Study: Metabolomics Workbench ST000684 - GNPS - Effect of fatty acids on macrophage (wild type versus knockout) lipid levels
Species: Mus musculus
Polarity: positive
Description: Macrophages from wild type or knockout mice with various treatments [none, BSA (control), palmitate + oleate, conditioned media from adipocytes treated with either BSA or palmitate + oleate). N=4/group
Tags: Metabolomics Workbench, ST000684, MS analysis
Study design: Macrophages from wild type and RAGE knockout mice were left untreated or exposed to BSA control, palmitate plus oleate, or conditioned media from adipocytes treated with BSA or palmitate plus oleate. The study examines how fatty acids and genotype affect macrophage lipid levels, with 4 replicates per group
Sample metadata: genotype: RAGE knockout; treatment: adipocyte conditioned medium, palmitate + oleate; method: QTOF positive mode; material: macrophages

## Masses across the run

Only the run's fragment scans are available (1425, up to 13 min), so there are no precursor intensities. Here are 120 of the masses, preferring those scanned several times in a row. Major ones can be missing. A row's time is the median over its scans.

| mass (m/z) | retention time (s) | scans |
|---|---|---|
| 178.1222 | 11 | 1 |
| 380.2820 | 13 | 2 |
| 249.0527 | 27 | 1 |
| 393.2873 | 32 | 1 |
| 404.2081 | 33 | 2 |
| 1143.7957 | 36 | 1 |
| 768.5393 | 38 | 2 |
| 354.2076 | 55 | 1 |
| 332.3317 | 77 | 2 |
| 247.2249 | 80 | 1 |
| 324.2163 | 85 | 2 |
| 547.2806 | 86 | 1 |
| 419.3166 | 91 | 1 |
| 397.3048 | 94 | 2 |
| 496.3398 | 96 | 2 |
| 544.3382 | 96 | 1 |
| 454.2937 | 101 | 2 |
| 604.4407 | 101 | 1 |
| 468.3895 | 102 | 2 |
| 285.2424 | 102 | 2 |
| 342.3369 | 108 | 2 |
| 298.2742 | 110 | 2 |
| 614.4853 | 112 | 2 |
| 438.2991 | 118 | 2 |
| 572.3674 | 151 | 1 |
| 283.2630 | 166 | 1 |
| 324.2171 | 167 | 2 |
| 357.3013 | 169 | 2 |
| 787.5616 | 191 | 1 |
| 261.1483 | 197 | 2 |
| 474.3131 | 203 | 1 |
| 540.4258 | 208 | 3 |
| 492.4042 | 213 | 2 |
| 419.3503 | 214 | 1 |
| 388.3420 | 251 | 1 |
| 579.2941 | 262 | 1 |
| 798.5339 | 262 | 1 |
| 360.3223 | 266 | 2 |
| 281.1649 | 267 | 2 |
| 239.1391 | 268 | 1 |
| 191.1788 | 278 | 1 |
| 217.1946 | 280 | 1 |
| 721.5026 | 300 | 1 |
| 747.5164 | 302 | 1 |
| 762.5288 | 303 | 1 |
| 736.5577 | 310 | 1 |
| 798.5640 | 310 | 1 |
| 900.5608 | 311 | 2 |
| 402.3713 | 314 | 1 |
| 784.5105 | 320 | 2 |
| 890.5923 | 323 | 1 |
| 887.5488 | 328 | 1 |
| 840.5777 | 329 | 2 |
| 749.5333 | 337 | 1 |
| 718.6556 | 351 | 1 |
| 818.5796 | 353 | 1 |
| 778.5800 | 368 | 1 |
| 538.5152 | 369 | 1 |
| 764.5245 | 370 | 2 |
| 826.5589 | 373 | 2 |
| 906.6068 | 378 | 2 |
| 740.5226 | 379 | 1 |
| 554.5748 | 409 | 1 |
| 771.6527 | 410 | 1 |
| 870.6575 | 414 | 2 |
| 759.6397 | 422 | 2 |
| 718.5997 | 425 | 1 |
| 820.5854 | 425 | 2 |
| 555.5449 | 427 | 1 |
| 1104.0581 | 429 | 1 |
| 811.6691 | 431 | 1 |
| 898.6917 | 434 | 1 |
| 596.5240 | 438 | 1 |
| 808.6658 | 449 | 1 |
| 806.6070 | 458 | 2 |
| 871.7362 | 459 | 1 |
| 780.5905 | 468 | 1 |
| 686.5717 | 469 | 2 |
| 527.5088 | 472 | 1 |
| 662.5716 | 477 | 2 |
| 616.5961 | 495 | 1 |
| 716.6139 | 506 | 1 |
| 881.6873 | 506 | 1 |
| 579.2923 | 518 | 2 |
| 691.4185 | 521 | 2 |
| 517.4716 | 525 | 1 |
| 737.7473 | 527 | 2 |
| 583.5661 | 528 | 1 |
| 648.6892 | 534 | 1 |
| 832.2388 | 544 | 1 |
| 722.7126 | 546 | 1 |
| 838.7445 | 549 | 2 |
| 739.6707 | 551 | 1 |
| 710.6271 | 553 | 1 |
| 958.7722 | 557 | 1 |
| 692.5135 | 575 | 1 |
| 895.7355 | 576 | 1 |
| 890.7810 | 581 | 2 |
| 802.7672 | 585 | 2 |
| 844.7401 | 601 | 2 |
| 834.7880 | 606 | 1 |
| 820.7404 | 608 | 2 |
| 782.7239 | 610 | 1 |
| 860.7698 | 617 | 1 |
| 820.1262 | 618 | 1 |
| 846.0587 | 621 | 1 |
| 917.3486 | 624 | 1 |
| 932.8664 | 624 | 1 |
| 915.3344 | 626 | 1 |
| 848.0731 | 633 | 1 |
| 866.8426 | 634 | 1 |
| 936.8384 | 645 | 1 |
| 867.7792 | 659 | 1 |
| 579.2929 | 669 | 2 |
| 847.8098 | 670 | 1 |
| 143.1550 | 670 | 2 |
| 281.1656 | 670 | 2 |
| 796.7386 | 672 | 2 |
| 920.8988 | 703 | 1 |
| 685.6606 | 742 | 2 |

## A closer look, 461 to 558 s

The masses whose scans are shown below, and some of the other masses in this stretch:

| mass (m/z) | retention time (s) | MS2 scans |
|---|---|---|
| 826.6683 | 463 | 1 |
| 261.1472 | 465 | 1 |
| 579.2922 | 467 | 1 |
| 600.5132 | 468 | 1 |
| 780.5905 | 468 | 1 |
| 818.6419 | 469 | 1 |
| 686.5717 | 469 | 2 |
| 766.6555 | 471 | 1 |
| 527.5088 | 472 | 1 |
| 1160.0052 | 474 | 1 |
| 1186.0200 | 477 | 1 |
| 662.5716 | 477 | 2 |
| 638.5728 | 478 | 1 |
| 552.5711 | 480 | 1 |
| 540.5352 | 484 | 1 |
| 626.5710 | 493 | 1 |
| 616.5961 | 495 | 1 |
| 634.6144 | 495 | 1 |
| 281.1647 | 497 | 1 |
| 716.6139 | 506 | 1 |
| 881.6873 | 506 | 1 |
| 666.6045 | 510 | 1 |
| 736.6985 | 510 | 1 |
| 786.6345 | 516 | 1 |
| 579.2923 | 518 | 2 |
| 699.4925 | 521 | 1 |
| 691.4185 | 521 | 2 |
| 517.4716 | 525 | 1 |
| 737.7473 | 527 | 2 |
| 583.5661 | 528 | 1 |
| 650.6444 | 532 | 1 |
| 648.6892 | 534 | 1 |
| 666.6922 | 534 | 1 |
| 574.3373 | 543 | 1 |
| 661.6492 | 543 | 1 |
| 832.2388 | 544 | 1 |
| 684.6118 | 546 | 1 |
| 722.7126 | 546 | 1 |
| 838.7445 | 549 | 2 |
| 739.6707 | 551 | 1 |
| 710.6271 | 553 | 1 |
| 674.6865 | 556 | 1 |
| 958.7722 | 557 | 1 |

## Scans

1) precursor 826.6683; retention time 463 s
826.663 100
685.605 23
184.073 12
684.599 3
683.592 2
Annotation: Level 3: PC O-40:3 | C48H92NO7P | [M+H]+.
Fragment ions: 826.663 = C48H93NO7P+ precursor; 184.073 = C5H15NO4P+

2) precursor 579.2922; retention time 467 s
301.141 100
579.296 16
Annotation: Composition C32H44NaO8+; not identified further. (p = 0.99).
Fragment ions: 579.296 = C32H44NaO8+ precursor; 301.141 = C16H22NaO4+

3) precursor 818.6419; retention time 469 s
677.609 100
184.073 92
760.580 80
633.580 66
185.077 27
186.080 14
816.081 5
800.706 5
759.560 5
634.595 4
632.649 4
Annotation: Ion formula probably C47H90NNaO6P+. Another ion of the same compound would help confirm this.

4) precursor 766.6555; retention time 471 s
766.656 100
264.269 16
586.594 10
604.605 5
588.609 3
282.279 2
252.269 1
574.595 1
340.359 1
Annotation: Composition C46H88NO7+; not identified further. (p = 0.96).
Fragment ions: 766.656 = C46H88NO7+ precursor; 604.605 = C40H78NO2+; 588.609 = C40H78NO+; 586.594 = C40H76NO+; 574.595 = C39H76NO+; 340.359 = C22H46NO+; 282.279 = C18H36NO+; 264.269 = C18H34N+; 252.269 = C17H34N+

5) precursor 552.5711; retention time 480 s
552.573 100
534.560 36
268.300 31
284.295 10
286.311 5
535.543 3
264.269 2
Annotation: Likely formula C36H73NO2 ([M+H]+, ion C36H74NO2+). (p = 0.98).
Fragment ions: 552.573 = C36H74NO2+ precursor; 535.543 = C36H71O2+; 534.560 = C36H72NO+; 286.311 = C18H40NO+; 284.295 = C18H38NO+; 268.300 = C18H38N+; 264.269 = C18H34N+

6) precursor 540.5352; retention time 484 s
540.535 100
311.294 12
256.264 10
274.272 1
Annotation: Composition C34H70NO3+; not identified further. (p = 1.00). Class: Fatty Acyls.
Fragment ions: 540.535 = C34H70NO3+ precursor; 311.294 = C20H39O2+; 256.264 = C16H34NO+

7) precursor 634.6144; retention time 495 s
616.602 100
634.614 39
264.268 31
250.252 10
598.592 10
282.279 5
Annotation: [M+H]+ of Cer 41:2;O2, C41H79NO3 (rule-based lipid annotation).
Fragment ions: 634.614 = C41H80NO3+ precursor; 616.602 = C41H78NO2+; 598.592 = C41H76NO+; 282.279 = C18H36NO+; 264.268 = C18H34N+; 250.252 = C17H32N+

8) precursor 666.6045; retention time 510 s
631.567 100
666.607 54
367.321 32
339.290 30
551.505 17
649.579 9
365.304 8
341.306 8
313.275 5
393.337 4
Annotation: Fragments are those of a diacylglycerol. Mass fits DG 18:1_20:1, C41H76O5, as [M+NH4]+.
Fragment ions: 666.607 = C41H80NO5+ precursor; 649.579 = C41H77O5+; 631.567 = C41H75O4+; 551.505 = C35H67O4+; 393.337 = C25H45O3+; 367.321 = C23H43O3+; 365.304 = C23H41O3+; 341.306 = C21H41O3+; 339.290 = C21H39O3+; 313.275 = C19H37O3+

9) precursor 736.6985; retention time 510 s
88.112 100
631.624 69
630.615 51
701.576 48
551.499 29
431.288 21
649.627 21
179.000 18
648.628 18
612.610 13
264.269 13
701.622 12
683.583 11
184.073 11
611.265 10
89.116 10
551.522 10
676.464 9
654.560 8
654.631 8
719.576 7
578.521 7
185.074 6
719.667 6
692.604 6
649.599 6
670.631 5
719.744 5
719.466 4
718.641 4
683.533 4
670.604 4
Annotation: Ion formula probably C50H90NO2+.

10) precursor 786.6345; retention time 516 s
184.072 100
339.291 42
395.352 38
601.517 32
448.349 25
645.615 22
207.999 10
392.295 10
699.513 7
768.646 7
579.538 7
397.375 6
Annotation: Precursor ion composition C45H89NO7P+; no structure assigned.
Fragment ions: 395.352 = C25H47O3+; 392.295 = C27H38NO+; 339.291 = C21H39O3+

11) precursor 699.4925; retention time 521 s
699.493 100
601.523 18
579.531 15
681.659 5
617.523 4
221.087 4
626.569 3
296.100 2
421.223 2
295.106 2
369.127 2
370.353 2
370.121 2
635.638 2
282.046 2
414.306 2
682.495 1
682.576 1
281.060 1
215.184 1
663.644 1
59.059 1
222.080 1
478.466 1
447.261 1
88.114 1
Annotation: Composition C37H73NaO8P+; not identified further. A better scan would help confirm this.

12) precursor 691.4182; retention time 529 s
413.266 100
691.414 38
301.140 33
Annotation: Composition C40H60NaO8+; not identified further. (p = 0.95).
Fragment ions: 691.414 = C40H60NaO8+ precursor; 413.266 = C24H38NaO4+; 301.140 = C16H22NaO4+

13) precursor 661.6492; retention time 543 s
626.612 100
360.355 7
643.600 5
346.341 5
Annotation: Ion formula probably C44H85O3+. Another ion of the same compound would help confirm this.

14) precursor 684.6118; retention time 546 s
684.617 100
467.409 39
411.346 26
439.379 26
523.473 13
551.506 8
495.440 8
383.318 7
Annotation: Composition C41H82NO6+; not identified further. (p = 1.00). Class: Glycerolipids.
Fragment ions: 684.617 = C41H82NO6+ precursor; 523.473 = C33H63O4+; 495.440 = C31H59O4+; 467.409 = C29H55O4+; 439.379 = C27H51O4+; 411.346 = C25H47O4+

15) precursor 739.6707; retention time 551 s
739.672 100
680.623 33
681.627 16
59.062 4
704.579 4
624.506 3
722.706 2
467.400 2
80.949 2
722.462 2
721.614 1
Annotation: Formula candidates: C48H87N2O3+ 0.12.

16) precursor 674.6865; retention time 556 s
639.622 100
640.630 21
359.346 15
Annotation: Reads as inorganic or metal-containing ion. (p = 0.80)

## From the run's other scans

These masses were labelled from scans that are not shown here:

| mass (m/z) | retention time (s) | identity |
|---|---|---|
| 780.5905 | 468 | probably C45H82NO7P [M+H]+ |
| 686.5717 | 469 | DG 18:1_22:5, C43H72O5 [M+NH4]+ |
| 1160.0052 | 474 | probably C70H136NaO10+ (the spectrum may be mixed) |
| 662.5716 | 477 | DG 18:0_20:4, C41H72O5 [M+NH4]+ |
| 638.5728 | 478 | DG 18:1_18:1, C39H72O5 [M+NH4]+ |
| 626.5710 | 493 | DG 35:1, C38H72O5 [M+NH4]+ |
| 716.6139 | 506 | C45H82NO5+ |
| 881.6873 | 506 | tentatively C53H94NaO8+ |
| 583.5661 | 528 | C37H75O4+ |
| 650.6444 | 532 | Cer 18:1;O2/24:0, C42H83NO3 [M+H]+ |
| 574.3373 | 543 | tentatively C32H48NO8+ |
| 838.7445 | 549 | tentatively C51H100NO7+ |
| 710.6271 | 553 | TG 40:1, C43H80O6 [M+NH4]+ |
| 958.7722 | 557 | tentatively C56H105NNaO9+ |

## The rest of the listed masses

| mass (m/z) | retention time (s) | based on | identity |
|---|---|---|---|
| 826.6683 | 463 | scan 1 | PC O-40:3, C48H92NO7P [M+H]+ |
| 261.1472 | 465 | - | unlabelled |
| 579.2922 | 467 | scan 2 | C32H44NaO8+ |
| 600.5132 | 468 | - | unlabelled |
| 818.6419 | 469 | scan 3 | tentatively C47H90NNaO6P+ |
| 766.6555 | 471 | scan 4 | C46H88NO7+ |
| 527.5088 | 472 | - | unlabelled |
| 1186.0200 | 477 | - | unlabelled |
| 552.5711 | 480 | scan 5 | probably C36H73NO2 [M+H]+ |
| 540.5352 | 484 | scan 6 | C34H70NO3+ |
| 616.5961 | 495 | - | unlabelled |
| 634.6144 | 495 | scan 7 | Cer 41:2;O2, C41H79NO3 [M+H]+ |
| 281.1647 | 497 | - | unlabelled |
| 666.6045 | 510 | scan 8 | DG 18:1_20:1, C41H76O5 [M+NH4]+ |
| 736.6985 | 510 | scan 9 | tentatively C50H90NO2+ |
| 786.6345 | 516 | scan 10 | C45H89NO7P+ |
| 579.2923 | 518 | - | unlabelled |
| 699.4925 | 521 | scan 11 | probably C37H73NaO8P+ |
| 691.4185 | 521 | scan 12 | C40H60NaO8+ |
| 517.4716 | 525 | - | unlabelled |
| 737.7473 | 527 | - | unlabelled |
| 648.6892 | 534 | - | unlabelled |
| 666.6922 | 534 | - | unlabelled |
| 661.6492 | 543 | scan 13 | tentatively C44H85O3+ |
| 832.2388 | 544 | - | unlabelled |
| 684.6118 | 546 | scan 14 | C41H82NO6+ |
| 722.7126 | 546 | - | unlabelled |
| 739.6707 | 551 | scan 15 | unlabelled |
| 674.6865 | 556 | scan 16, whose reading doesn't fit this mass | unlabelled |